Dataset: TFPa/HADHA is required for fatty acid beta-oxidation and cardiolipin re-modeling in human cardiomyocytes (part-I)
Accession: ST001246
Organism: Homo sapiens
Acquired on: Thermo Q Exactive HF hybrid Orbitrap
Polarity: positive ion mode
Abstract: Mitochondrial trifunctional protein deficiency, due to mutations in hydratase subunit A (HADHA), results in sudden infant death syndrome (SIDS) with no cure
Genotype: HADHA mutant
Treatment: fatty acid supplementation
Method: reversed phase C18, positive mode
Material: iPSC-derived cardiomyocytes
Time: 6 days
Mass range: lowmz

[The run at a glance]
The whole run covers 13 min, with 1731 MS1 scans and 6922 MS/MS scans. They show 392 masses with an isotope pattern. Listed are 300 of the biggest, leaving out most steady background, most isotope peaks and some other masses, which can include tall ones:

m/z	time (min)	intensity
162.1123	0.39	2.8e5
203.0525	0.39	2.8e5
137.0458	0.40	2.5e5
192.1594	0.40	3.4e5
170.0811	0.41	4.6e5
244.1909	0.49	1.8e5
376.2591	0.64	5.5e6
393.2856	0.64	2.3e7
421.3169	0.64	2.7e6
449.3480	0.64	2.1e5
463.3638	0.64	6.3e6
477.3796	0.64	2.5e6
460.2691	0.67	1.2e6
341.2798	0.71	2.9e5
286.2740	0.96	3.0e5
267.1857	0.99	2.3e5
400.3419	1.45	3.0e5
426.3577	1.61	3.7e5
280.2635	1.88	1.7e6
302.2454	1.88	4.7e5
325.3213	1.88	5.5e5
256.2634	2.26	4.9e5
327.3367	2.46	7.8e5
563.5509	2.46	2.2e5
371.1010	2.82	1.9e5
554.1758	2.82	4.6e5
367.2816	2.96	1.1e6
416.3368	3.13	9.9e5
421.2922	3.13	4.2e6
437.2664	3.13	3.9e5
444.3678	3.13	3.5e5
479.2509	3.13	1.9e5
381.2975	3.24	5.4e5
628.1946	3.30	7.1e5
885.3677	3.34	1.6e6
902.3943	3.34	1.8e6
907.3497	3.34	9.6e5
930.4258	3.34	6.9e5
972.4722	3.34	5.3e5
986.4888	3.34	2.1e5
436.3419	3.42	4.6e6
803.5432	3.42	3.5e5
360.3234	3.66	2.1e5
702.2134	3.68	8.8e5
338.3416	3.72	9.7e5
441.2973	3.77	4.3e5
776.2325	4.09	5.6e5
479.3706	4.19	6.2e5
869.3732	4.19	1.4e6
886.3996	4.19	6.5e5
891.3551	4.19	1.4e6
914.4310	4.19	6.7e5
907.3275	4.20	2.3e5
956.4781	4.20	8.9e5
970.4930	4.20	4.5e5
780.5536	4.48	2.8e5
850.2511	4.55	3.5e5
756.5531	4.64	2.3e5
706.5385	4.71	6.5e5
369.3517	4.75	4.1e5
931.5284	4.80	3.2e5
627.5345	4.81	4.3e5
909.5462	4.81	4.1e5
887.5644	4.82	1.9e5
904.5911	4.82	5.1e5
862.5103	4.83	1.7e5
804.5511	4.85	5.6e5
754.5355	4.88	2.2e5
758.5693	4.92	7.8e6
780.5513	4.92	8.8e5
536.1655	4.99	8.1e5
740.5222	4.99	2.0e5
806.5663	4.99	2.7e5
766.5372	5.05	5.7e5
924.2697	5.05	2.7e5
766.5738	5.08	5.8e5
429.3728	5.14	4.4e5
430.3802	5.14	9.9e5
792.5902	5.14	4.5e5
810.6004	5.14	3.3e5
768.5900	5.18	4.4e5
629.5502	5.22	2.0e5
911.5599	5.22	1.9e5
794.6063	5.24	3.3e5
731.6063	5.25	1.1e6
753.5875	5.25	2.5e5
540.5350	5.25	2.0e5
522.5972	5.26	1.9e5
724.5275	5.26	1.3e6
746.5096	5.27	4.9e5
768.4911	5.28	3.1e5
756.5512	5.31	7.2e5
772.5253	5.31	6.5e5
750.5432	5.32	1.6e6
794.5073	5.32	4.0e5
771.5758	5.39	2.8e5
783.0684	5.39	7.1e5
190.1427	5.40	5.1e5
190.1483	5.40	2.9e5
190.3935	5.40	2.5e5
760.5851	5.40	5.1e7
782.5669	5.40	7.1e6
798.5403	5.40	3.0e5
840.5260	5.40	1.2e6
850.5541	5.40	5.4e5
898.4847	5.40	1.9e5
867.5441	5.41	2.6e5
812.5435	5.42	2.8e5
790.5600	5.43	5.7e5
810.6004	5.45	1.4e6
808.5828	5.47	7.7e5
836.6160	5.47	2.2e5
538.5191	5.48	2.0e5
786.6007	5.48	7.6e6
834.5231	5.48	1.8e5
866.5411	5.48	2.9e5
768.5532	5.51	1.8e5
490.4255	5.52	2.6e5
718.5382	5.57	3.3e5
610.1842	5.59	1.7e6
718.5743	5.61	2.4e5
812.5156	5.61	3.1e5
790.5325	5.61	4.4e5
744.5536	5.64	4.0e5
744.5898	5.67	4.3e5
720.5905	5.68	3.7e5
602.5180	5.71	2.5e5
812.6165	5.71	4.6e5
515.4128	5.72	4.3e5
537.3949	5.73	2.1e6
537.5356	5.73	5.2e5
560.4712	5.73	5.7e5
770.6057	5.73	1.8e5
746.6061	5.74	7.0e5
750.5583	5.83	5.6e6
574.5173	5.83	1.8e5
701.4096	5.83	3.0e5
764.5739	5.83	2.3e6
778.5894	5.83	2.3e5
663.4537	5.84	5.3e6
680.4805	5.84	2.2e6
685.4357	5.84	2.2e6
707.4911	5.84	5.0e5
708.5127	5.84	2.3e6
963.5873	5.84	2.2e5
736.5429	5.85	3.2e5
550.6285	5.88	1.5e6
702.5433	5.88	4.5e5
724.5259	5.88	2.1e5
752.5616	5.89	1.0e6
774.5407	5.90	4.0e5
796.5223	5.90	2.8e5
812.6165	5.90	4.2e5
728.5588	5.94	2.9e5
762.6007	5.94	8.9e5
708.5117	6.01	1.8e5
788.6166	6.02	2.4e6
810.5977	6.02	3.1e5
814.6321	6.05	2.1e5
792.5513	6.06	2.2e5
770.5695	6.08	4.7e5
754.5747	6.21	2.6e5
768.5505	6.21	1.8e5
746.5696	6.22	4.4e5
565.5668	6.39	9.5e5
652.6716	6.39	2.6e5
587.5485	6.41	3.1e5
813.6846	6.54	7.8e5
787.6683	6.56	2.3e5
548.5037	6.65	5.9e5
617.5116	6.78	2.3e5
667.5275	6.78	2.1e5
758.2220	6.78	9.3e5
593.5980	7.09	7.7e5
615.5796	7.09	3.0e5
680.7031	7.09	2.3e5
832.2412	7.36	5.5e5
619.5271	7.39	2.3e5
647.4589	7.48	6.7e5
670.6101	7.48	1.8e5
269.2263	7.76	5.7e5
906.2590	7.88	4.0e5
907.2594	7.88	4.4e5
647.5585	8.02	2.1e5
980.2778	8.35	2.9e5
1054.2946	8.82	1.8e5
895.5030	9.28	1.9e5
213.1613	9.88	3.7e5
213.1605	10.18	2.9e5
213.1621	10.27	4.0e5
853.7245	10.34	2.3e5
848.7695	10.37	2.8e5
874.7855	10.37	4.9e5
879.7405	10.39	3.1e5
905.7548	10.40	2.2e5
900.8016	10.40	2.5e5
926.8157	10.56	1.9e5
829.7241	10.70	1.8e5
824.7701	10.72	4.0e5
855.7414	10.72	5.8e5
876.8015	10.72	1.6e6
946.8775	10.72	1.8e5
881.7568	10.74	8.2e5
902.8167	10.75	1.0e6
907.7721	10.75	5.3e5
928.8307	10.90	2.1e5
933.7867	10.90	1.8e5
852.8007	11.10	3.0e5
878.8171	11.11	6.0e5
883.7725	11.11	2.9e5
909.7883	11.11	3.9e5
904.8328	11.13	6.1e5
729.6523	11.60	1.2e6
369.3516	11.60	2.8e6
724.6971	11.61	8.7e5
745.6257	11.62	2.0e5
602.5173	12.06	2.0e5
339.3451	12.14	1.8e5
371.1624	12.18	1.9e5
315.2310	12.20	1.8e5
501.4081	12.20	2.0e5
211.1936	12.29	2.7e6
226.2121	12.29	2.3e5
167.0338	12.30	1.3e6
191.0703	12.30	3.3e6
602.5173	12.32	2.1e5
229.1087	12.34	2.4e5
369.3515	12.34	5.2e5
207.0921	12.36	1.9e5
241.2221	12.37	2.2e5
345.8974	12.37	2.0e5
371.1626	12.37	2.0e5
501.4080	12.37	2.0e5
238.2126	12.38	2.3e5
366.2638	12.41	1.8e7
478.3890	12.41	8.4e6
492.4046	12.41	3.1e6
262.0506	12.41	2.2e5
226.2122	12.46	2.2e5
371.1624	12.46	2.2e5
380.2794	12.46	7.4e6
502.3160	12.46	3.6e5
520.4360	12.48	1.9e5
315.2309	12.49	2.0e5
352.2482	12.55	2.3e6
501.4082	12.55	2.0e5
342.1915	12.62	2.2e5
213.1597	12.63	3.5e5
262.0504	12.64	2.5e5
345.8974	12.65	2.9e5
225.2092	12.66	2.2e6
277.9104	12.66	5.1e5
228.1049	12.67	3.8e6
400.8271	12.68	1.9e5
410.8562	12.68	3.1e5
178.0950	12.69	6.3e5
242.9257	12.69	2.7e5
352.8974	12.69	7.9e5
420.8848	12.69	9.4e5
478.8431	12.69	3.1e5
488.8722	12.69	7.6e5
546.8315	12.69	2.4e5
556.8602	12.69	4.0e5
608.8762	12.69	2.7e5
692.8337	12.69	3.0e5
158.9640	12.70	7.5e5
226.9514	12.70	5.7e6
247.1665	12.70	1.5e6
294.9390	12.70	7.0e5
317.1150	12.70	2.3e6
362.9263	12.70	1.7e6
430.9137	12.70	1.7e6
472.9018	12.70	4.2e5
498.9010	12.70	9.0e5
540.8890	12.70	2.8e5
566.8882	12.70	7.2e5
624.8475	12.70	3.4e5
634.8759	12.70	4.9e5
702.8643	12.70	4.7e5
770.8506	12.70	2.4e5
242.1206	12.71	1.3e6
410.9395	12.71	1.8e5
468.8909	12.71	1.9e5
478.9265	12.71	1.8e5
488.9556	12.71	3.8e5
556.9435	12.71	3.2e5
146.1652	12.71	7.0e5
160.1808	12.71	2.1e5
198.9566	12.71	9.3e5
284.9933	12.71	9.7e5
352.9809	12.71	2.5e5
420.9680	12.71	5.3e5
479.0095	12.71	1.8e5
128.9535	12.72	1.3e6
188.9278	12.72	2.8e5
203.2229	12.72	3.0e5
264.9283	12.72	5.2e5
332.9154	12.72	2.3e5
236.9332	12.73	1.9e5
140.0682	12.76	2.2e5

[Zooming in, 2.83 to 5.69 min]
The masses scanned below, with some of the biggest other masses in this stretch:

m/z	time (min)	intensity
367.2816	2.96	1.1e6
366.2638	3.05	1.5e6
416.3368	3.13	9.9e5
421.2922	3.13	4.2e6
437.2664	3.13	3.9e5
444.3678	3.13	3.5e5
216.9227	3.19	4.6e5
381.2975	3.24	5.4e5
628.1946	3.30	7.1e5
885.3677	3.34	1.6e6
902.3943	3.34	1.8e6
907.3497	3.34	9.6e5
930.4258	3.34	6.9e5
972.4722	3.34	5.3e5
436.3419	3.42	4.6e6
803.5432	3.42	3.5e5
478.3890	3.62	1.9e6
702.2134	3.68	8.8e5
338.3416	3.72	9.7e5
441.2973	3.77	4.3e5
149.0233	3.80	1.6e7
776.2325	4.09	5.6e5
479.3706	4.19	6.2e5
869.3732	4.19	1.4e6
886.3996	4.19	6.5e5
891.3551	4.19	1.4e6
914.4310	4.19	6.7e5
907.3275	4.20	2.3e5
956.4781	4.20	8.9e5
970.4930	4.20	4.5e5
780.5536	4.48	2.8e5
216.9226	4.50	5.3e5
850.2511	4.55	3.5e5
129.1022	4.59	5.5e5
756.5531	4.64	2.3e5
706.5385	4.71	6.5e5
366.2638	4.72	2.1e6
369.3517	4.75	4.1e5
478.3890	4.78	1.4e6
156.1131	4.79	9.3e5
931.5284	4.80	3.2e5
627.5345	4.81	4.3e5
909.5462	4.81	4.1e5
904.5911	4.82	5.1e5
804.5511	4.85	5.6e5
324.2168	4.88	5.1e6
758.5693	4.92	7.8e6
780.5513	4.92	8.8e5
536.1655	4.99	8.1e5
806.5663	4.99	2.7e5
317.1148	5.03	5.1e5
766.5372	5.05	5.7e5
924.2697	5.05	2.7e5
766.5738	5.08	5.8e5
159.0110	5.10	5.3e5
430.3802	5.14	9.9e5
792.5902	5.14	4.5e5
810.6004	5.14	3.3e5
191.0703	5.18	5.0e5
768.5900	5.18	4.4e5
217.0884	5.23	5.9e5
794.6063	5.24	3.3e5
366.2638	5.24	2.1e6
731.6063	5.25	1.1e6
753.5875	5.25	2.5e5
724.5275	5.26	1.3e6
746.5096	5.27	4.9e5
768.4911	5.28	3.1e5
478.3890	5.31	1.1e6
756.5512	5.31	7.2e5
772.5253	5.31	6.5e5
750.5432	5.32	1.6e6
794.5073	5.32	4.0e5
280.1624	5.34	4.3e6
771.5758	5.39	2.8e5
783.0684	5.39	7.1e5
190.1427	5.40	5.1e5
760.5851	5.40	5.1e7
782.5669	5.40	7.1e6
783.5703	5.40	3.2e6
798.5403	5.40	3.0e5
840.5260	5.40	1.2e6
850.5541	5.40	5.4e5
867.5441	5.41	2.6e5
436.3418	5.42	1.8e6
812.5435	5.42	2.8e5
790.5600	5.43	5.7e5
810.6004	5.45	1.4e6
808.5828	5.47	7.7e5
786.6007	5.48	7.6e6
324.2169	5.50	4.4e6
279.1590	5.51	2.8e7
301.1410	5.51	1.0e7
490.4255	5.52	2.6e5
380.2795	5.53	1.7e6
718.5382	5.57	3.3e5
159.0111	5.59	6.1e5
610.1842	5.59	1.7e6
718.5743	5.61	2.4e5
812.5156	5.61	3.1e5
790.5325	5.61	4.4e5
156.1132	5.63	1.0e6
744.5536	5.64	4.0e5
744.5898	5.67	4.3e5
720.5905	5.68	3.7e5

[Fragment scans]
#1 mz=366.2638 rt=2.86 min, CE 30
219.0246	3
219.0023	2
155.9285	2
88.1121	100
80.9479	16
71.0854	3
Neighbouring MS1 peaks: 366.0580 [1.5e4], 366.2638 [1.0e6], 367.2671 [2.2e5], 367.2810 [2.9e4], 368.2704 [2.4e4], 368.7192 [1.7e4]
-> Best ion formula, uncertain: C21H36NO4+. (p = 0.74).
Annotated peaks: 88.1121 = C5H14N+

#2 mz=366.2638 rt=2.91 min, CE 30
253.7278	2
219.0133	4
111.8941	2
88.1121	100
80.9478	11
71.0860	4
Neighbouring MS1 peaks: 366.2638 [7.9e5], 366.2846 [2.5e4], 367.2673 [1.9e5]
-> Best ion formula, uncertain: C21H36NO4+. (p = 0.74).
Annotated peaks: 88.1121 = C5H14N+

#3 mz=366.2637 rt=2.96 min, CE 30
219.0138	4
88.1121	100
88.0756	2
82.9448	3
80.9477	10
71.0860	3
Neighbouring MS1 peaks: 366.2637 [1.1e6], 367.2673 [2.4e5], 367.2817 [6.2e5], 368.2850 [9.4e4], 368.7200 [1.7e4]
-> Best ion formula, uncertain: C21H36NO4+. (p = 0.74).
Annotated peaks: 88.1121 = C5H14N+

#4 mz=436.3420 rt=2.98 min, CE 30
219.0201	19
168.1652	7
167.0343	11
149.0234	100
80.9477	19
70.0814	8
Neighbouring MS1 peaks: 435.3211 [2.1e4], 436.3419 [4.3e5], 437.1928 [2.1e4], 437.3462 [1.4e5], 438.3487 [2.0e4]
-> Best ion formula, uncertain: C26H46NO4+. (p = 0.80). Likely class: Benzene and substituted derivatives.
Annotated peaks: 167.0343 = C8H7O4+; 149.0234 = C8H5O3+
Ranked candidates for C26H42O4 [M+NH4]+: 0.12 Dinonyl phthalate, CCCCCCCCCOC(=O)c1ccccc1C(=O)OCCCCCCCCC; 0.06 2-octadecoxycarbonylbenzoic acid, CCCCCCCCCCCCCCCCCCOC(=O)c1ccccc1C(=O)O; 0.05 bis(2-ethylheptyl) benzene-1,2-dicarboxylate, CCCCCC(CC)COC(=O)c1ccccc1C(=O)OCC(CC)CCCCC; 0.04 Octyl decyl phthalate, CCCCCCCCCCOC(=O)c1ccccc1C(=O)OCCCCCCCC; 0.03 2-(16-methylheptadecan-7-yloxycarbonyl)benzoic acid, CCCCCCC(CCCCCCCCC(C)C)OC(=O)c1ccccc1C(=O)O; 0.70 other

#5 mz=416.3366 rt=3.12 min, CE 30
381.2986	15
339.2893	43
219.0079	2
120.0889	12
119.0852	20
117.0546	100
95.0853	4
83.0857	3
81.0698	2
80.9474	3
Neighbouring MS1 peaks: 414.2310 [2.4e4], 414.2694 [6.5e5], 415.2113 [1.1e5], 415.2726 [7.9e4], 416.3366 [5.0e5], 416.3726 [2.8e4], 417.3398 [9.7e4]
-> Composition C23H46NO5+; not identified further. (p = 1.00). Likely class: Glycerolipids.
Annotated peaks: 381.2986 = C23H41O4+; 339.2893 = C21H39O3+; 119.0852 = C9H11+; 117.0546 = C5H9O3+; 95.0853 = C7H11+

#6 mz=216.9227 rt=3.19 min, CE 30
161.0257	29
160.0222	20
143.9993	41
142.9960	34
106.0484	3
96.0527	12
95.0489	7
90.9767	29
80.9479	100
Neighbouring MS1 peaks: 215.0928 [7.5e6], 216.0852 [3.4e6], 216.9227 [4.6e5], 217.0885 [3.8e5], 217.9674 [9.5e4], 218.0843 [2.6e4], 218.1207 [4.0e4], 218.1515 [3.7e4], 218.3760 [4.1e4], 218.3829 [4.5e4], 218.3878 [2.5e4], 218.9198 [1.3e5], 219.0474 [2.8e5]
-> Reads as salt cluster ion (C2O2ClF3Na3+). (p = 0.97)

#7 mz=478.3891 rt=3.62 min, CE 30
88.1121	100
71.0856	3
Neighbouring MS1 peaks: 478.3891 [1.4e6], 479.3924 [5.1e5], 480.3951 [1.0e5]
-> Composition C29H52NO4+; not identified further. (p = 0.92). Likely class: Steroids and steroid derivatives.
Annotated peaks: 88.1121 = C5H14N+

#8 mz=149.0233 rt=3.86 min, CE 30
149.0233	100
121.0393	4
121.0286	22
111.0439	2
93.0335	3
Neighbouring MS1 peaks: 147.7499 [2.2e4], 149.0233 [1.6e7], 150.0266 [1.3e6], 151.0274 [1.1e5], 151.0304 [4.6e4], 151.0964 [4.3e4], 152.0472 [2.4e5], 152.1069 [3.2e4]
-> Composition C8H5O3+; not identified further. (p = 1.00).
Annotated peaks: 149.0233 = C8H5O3+ (precursor); 121.0286 = C7H5O2+; 93.0335 = C6H5O+

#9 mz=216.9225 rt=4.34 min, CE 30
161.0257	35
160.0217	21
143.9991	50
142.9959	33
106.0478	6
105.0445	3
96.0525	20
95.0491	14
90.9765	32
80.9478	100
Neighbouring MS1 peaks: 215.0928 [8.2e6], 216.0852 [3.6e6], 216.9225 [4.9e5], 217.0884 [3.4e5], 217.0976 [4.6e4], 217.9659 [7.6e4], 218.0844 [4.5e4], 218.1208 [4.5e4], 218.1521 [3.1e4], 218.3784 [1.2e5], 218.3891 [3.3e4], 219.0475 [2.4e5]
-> Reads as salt cluster ion (C2O2ClF3Na3+). (p = 0.97)

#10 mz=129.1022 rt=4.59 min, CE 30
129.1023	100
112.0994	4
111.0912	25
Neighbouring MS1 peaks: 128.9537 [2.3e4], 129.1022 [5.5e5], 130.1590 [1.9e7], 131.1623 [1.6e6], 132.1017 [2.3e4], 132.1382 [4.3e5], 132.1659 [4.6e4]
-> Likely formula C6H12N2O ([M+H]+, ion C6H13N2O+). (p = 0.88).
Annotated peaks: 129.1023 = C6H13N2O+ (precursor); 111.0912 = C6H11N2+

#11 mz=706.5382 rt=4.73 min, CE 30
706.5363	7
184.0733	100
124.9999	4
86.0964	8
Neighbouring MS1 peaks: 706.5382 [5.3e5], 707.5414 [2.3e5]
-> Likely formula C38H76NO8P ([M+H]+, ion C38H77NO8P+). (p = 0.96). Likely class: Glycerophospholipids.
Annotated peaks: 706.5363 = C38H77NO8P+ (precursor); 184.0733 = C5H15NO4P+; 124.9999 = C2H6O4P+; 86.0964 = C5H12N+

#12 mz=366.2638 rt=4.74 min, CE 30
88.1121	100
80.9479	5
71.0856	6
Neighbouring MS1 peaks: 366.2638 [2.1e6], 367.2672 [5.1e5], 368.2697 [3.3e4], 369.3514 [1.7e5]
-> Best ion formula, uncertain: C21H36NO4+. (p = 0.74).
Annotated peaks: 88.1121 = C5H14N+; 71.0856 = C5H11+

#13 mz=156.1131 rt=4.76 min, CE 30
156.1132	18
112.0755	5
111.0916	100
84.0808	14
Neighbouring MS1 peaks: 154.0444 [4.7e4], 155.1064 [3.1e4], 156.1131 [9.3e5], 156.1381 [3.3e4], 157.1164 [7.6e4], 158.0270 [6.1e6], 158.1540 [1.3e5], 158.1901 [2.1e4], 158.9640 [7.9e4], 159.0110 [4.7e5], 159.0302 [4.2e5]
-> Likely formula C7H13N3O ([M+H]+, ion C7H14N3O+). (p = 0.71). Likely class: Carboxylic acids and derivatives.
Annotated peaks: 156.1132 = C7H14N3O+ (precursor); 112.0755 = C6H10NO+; 111.0916 = C6H11N2+; 84.0808 = C5H10N+

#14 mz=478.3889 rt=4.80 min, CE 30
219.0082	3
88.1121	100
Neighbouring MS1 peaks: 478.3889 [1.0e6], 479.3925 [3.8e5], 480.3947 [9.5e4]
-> Composition C29H52NO4+; not identified further. (p = 0.96).
Annotated peaks: 88.1121 = C5H14N+

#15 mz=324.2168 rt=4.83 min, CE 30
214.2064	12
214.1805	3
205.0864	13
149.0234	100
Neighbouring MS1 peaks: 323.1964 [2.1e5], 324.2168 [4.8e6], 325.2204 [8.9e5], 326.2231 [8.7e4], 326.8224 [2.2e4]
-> Composition C18H30NO4+; not identified further. (p = 0.92). Likely class: Benzene and substituted derivatives.
Annotated peaks: 149.0234 = C8H5O3+

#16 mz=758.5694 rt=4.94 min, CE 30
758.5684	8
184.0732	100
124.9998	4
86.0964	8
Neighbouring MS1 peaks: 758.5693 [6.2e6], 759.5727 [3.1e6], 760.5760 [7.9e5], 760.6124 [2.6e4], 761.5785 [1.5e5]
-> Lipid PC 34:2 (C42H80NO8P, [M+H]+); chains and positions are not fixed. (p = 0.99).
Annotated peaks: 758.5684 = C42H81NO8P+ (precursor); 184.0732 = C5H15NO4P+; 86.0964 = C5H12N+

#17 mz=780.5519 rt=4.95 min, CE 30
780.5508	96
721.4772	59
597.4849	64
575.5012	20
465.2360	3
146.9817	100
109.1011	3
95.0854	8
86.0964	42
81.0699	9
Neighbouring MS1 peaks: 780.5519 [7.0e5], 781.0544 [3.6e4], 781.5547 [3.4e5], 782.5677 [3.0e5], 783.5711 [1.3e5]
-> Appears at about the same time as scan 16, and together they fit one molecule, C42H80NO8P, as [M+H]+ there and [M+Na]+ here. So this ion is probably C42H80NNaO8P+.
Annotated peaks: 780.5508 = C42H80NNaO8P+ (precursor); 721.4772 = C39H71NaO8P+; 575.5012 = C35H68NaO4+; 146.9817 = C2H5NaO4P+; 95.0854 = C7H11+; 86.0964 = C5H12N+; 81.0699 = C6H9+

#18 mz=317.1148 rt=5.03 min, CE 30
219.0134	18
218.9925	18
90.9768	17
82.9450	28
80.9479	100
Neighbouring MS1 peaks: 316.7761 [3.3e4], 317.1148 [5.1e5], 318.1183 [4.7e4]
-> Composition C16H22KO4+; not identified further. Another ion of the same compound would help confirm this. Much of the strong signal is not assigned to this ion.

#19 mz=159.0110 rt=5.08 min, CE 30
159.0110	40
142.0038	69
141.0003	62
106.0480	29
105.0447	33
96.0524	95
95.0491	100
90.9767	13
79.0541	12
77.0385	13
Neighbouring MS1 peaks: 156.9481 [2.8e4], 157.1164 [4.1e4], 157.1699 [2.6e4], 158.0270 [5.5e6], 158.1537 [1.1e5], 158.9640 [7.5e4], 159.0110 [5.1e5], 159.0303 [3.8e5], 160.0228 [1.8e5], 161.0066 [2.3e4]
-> [M+H]+ of C6H6O3S: Benzenesulfonic acid, O=S(=O)(O)c1ccccc1. Much of the strong signal is not assigned to this ion.

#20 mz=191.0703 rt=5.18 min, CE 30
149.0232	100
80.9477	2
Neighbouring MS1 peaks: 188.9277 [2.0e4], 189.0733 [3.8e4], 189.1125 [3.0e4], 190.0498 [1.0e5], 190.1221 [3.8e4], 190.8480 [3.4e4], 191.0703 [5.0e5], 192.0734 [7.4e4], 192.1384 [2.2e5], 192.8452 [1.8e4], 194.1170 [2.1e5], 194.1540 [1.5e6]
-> Composition C11H11O3+; not identified further. (p = 0.99).
Annotated peaks: 149.0232 = C8H5O3+
Ranked candidates for C11H12O4 [M+H-H2O]+: 0.40 2-propoxycarbonylbenzoic acid, CCCOC(=O)c1ccccc1C(=O)O; 0.60 other

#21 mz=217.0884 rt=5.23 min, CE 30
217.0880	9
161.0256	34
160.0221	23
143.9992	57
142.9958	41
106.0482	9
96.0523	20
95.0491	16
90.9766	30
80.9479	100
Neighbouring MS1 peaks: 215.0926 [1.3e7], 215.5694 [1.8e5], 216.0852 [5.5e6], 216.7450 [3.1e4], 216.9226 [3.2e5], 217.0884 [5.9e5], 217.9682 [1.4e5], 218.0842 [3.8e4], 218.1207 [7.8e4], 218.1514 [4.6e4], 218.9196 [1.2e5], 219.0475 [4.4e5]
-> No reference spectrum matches. No formula scored well. Precursor loses C4H8 to 161.0256. By mass alone: 95.0491 C6H7O+.

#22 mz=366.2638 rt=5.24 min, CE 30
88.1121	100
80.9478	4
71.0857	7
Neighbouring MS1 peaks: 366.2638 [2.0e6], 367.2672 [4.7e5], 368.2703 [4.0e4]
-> Best ion formula, uncertain: C21H36NO4+. (p = 0.74).
Annotated peaks: 88.1121 = C5H14N+; 71.0857 = C5H11+

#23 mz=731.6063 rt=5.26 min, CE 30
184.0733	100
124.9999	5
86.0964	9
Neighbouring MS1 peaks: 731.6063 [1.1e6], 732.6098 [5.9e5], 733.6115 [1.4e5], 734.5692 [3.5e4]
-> Composition C41H84N2O6P+; not identified further. (p = 1.00).
Annotated peaks: 184.0733 = C5H15NO4P+; 124.9999 = C2H6O4P+; 86.0964 = C5H12N+

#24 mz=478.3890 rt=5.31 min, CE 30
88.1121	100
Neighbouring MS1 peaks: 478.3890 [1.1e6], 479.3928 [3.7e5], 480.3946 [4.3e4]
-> Composition C29H52NO4+; not identified further. (p = 0.90). Likely class: Steroids and steroid derivatives.
Annotated peaks: 88.1121 = C5H14N+

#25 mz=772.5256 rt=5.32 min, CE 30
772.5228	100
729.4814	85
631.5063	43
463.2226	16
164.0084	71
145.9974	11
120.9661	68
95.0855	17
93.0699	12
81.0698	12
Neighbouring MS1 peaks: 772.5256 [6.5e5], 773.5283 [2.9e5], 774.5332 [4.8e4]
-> Best ion formula, uncertain: C43H76NNaO7P+. (p = 0.89). Likely class: Glycerophospholipids. Another ion of the same compound would help confirm this.
Annotated peaks: 772.5228 = C43H76NNaO7P+ (precursor); 729.4814 = C41H71NaO7P+; 463.2226 = C23H37NaO6P+; 164.0084 = C2H8NNaO4P+; 145.9974 = C2H6NNaO3P+; 95.0855 = C7H11+; 93.0699 = C7H9+; 81.0698 = C6H9+

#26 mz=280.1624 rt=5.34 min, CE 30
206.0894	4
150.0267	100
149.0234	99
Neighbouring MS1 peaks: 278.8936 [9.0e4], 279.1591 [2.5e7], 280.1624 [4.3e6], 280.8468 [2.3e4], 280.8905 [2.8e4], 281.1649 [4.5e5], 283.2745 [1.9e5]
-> Composition C16H23O4+; not identified further. The selected precursor is its M+1 isotope peak.

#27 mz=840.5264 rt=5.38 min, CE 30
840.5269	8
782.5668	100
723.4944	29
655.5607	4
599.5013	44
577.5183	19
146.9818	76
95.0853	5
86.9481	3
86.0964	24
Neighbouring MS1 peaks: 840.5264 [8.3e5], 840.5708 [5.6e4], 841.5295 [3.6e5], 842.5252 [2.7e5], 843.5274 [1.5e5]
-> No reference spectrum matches. No formula scored well. By mass alone: 95.0853 C7H11+, 86.0964 C5H12N+.

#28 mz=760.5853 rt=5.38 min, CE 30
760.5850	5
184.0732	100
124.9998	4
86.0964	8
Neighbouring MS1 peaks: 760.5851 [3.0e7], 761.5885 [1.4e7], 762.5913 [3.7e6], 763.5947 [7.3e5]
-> Likely formula C42H82NO8P ([M+H]+, ion C42H83NO8P+). (p = 0.94). Likely class: Glycerophospholipids.
Annotated peaks: 760.5850 = C42H83NO8P+ (precursor); 184.0732 = C5H15NO4P+; 86.0964 = C5H12N+

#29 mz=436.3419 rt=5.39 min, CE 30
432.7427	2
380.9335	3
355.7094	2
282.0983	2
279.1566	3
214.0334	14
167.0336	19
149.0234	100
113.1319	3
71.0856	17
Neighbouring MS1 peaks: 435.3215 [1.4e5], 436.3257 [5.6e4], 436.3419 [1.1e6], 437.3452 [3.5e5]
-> Likely formula C26H42O4 ([M+NH4]+, ion C26H46NO4+). (p = 0.92). Likely class: Benzene and substituted derivatives.
Annotated peaks: 167.0336 = C8H7O4+; 149.0234 = C8H5O3+; 71.0856 = C5H11+
Ranked candidates for C26H42O4 [M+NH4]+: 0.11 Dinonyl phthalate, CCCCCCCCCOC(=O)c1ccccc1C(=O)OCCCCCCCCC; 0.05 Octyl decyl phthalate, CCCCCCCCCCOC(=O)c1ccccc1C(=O)OCCCCCCCC; 0.04 1-O-heptyl 2-O-undecyl benzene-1,2-dicarboxylate, CCCCCCCCCCCOC(=O)c1ccccc1C(=O)OCCCCCCC; 0.03 bis(2-ethylheptyl) benzene-1,2-dicarboxylate, CCCCCC(CC)COC(=O)c1ccccc1C(=O)OCC(CC)CCCCC; 0.77 other

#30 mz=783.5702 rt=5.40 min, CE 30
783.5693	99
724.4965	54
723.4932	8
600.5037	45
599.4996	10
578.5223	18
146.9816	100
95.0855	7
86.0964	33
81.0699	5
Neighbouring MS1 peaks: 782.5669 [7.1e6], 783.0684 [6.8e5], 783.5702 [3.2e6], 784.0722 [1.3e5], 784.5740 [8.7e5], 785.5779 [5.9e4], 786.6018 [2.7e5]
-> Probably PC 34:1, C42H82NO8P, as [M+Na]+. The selected precursor is its M+1 isotope peak. (p = 0.74)

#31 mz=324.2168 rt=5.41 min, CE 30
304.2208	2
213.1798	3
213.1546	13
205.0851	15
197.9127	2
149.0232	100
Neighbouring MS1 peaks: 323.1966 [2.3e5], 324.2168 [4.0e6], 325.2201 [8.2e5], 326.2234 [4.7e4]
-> Composition C18H30NO4+; not identified further. (p = 0.96). Likely class: Benzene and substituted derivatives.
Annotated peaks: 149.0232 = C8H5O3+

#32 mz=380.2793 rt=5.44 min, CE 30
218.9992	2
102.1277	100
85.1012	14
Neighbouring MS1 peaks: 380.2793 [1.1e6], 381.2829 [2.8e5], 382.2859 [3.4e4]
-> Best ion formula, uncertain: C22H38NO4+. (p = 0.82).
Annotated peaks: 102.1277 = C6H16N+; 85.1012 = C6H13+

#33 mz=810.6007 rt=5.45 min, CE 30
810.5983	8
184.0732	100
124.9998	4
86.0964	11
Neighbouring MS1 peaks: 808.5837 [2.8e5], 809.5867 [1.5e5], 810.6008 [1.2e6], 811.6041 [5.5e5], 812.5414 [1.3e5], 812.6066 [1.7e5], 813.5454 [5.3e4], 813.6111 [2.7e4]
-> Likely formula C46H84NO8P ([M+H]+, ion C46H85NO8P+). (p = 0.93). Likely class: Glycerophospholipids.
Annotated peaks: 810.5983 = C46H85NO8P+ (precursor); 184.0732 = C5H15NO4P+; 124.9998 = C2H6O4P+; 86.0964 = C5H12N+

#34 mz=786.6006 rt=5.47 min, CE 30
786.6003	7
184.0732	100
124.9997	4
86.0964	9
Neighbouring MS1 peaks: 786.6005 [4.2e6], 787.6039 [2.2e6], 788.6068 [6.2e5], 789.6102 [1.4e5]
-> Composition C44H85NO8P+; not identified further. (p = 1.00). Likely class: Glycerophospholipids.
Annotated peaks: 786.6003 = C44H85NO8P+ (precursor); 184.0732 = C5H15NO4P+; 124.9997 = C2H6O4P+; 86.0964 = C5H12N+

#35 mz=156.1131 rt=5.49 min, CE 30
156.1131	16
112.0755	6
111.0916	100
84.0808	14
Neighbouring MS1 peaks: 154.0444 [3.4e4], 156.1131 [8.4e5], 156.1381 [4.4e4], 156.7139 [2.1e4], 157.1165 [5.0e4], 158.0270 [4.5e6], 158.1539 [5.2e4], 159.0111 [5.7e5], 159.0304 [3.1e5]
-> Likely formula C7H13N3O ([M+H]+, ion C7H14N3O+). (p = 0.71). Likely class: Carboxylic acids and derivatives.
Annotated peaks: 156.1131 = C7H14N3O+ (precursor); 112.0755 = C6H10NO+; 111.0916 = C6H11N2+; 84.0808 = C5H10N+

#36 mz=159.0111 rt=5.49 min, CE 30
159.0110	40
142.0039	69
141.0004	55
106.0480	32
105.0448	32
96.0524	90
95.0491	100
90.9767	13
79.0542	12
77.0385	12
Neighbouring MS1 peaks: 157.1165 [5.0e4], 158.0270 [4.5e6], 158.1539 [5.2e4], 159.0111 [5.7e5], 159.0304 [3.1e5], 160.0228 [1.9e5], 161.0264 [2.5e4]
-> [M+H]+ of C6H6O3S: Benzenesulfonic acid, O=S(=O)(O)c1ccccc1. Much of the strong signal is not assigned to this ion.

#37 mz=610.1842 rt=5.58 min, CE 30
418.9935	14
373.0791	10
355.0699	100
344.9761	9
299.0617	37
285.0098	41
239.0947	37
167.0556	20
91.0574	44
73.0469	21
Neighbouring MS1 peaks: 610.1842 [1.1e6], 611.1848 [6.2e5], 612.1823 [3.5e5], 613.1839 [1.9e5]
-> Likely siloxane background ion. (p = 0.95)

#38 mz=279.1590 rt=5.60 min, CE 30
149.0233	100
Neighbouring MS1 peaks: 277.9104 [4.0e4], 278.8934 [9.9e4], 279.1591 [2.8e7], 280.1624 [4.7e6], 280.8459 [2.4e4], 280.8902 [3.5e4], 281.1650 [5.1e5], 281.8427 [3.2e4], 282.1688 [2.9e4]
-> [M+H]+ of C16H22O4; a weak lead is Dibutyl phthalate, CCCCOC(=O)c1ccccc1C(=O)OCCCC or something close to it. (p = 0.63). Likely class: Benzene and substituted derivatives.
Annotated peaks: 149.0233 = C8H5O3+
Ranked candidates for C16H22O4 [M+H]+: 0.48 Dibutyl phthalate, CCCCOC(=O)c1ccccc1C(=O)OCCCC; 0.07 Diisobutyl phthalate, CC(C)COC(=O)c1ccccc1C(=O)OCC(C)C; 0.06 Octyl hydrogen phthalate, CCCCCCCCOC(=O)c1ccccc1C(=O)O; 0.39 other

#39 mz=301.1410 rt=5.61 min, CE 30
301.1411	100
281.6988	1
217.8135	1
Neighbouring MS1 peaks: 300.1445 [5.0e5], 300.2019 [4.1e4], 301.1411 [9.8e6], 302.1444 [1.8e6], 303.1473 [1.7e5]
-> Composition C16H22NaO4+; not identified further. Another ion of the same compound would help confirm this.

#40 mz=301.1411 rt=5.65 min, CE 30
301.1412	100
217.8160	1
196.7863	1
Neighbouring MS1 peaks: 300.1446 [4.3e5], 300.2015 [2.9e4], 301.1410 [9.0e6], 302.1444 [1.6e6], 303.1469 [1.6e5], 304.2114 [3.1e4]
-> Composition C16H22NaO4+; not identified further. Another ion of the same compound would help confirm this.

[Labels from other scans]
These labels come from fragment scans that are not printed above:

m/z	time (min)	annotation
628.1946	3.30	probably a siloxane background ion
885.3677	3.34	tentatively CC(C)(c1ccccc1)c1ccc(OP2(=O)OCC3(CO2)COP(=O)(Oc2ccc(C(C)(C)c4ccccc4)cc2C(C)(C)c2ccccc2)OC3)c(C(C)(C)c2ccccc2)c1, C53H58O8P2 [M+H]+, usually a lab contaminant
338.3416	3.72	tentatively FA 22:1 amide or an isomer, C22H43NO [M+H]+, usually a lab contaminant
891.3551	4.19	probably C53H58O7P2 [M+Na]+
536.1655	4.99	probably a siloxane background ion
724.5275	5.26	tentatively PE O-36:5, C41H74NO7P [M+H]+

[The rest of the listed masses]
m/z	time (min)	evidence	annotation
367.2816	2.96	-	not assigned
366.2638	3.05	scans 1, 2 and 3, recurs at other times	tentatively C21H36NO4+ (perhaps background, or a peak's tail)
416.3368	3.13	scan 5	C23H46NO5+, which with 421.2922 and 437.2664 fits [M+NH4]+ of C23H42O5
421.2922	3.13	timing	probably [M+Na]+ of the molecule that gives 416.3368 (C23H42O5)
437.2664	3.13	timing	probably [M+K]+ of the molecule that gives 416.3368 (C23H42O5)
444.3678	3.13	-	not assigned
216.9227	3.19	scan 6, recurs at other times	probably a salt cluster ion (perhaps background, or a peak's tail)
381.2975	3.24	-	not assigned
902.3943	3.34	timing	probably [M+NH4]+ of the molecule that gives 885.3677 (C53H58O8P2), usually a lab contaminant
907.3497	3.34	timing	probably [M+Na]+ of the molecule that gives 885.3677 (C53H58O8P2), usually a lab contaminant
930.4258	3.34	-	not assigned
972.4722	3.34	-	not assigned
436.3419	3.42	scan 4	tentatively C26H46NO4+
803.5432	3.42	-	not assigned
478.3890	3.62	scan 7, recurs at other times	C29H52NO4+ (perhaps background, or a peak's tail)
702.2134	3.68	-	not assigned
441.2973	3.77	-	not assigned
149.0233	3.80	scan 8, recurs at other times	C8H5O3+ (perhaps background, or a peak's tail)
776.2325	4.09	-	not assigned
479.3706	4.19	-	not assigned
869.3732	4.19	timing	probably [M+H]+ of the molecule that gives 891.3551 (C53H58O7P2)
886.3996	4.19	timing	probably [M+NH4]+ of the molecule that gives 891.3551 (C53H58O7P2)
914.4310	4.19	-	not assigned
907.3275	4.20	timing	probably [M+K]+ of the molecule that gives 891.3551 (C53H58O7P2)
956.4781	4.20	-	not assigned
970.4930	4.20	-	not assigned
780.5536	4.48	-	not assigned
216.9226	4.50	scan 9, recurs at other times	probably a salt cluster ion (perhaps background, or a peak's tail)
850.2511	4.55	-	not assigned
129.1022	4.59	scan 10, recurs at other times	probably C6H12N2O [M+H]+ (perhaps background, or a peak's tail)
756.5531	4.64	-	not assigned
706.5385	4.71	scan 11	probably C38H76NO8P [M+H]+
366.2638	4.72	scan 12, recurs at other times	tentatively C21H36NO4+ (perhaps background, or a peak's tail)
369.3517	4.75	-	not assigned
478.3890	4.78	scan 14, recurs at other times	C29H52NO4+ (perhaps background, or a peak's tail)
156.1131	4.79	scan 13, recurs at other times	probably C7H13N3O [M+H]+ (perhaps background, or a peak's tail)
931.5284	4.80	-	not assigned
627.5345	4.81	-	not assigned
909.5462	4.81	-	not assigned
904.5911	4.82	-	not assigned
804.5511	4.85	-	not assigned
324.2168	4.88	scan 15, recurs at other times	C18H30NO4+ (perhaps background, or a peak's tail)
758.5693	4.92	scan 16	PC 34:2, C42H80NO8P [M+H]+
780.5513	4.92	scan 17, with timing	probably [M+Na]+ of the molecule that gives 758.5693 (PC 34:2)
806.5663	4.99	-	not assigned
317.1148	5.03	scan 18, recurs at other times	probably C16H22KO4+ (the spectrum may be mixed) (perhaps background, or a peak's tail)
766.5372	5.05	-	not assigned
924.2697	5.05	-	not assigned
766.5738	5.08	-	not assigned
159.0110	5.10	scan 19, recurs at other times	likely Benzenesulfonic acid, C6H6O3S [M+H]+ (the spectrum may be mixed), usually a lab contaminant (perhaps background, or a peak's tail)
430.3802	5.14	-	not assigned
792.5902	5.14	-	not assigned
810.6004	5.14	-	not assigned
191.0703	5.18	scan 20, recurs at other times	C11H11O3+ (perhaps background, or a peak's tail)
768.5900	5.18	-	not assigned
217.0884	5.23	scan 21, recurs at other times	not assigned (perhaps background, or a peak's tail)
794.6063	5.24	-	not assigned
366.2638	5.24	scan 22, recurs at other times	tentatively C21H36NO4+ (perhaps background, or a peak's tail)
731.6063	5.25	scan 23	C41H84N2O6P+
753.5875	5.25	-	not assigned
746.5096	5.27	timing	probably [M+Na]+ of the molecule that gives 724.5275 (tentatively PE O-36:5)
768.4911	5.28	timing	probably [M+2Na-H]+ of the molecule that gives 724.5275 (tentatively PE O-36:5)
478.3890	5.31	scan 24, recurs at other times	C29H52NO4+ (perhaps background, or a peak's tail)
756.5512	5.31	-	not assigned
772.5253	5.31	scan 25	tentatively C43H76NNaO7P+, which with 750.5432 and 794.5073 fits [M+Na]+ of C43H76NO7P
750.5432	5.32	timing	probably [M+H]+ of the molecule that gives 772.5253 (tentatively C43H76NO7P)
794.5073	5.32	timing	probably [M+2Na-H]+ of the molecule that gives 772.5253 (tentatively C43H76NO7P)
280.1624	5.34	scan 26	perhaps an isotope peak of C16H23O4+
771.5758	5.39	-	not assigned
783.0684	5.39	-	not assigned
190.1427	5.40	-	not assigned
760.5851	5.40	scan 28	probably C42H82NO8P [M+H]+
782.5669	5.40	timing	probably [M+Na]+ of the molecule that gives 760.5851 (C42H82NO8P)
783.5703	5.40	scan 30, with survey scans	probably an isotope peak of 782.5669
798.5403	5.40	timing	probably [M+K]+ of the molecule that gives 760.5851 (C42H82NO8P)
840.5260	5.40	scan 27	not assigned
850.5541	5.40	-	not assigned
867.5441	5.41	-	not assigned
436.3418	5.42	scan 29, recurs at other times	probably C26H42O4 [M+NH4]+ (perhaps background, or a peak's tail)
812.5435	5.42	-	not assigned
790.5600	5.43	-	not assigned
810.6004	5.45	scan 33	probably C46H84NO8P [M+H]+
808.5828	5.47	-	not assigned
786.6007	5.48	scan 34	C44H85NO8P+
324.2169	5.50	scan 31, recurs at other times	C18H30NO4+ (perhaps background, or a peak's tail)
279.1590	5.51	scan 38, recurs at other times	tentatively Dibutyl phthalate or an isomer, C16H22O4 [M+H]+, usually a lab contaminant (perhaps background, or a peak's tail)
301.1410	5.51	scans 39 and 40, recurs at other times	probably C16H22NaO4+ (perhaps background, or a peak's tail)
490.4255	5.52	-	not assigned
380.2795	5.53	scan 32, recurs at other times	tentatively C22H38NO4+ (perhaps background, or a peak's tail)
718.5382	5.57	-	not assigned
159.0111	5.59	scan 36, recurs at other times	likely Benzenesulfonic acid, C6H6O3S [M+H]+ (the spectrum may be mixed), usually a lab contaminant (perhaps background, or a peak's tail)
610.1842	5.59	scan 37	probably a siloxane background ion
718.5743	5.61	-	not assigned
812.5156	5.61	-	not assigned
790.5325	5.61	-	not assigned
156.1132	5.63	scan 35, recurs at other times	probably C7H13N3O [M+H]+ (perhaps background, or a peak's tail)
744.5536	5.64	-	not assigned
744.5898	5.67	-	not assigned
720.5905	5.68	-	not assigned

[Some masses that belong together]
- At 3.13 min, 3 masses probably come from one molecule, C23H42O5: 416.3368 [M+NH4]+, 421.2922 [M+Na]+ and 437.2664 [M+K]+.
- At 3.34 min, 3 masses probably come from one molecule, tentatively CC(C)(c1ccccc1)c1ccc(OP2(=O)OCC3(CO2)COP(=O)(Oc2ccc(C(C)(C)c4ccccc4)cc2C(C)(C)c2ccccc2)OC3)c(C(C)(C)c2ccccc2)c1 (C53H58O8P2), usually a lab contaminant: 885.3677 [M+H]+, 907.3497 [M+Na]+ and 902.3943 [M+NH4]+.
- At 4.19 min, 4 masses probably come from one molecule, C53H58O7P2: 891.3551 [M+Na]+, 869.3732 [M+H]+, 886.3996 [M+NH4]+ and 907.3275 [M+K]+.
- At 4.92 min, 2 masses probably come from one molecule, PC 34:2 (C42H80NO8P): 758.5693 [M+H]+ and 780.5513 [M+Na]+.
- At 5.26 min, 3 masses probably come from one molecule, tentatively PE O-36:5 (C41H74NO7P): 724.5275 [M+H]+, 746.5096 [M+Na]+ and 768.4911 [M+2Na-H]+.
- At 5.31 min, 3 masses probably come from one molecule, C43H76NO7P: 772.5253 [M+Na]+, 750.5432 [M+H]+ and 794.5073 [M+2Na-H]+.
- At 5.40 min, 3 masses probably come from one molecule, C42H82NO8P: 760.5851 [M+H]+, 782.5669 [M+Na]+ and 798.5403 [M+K]+.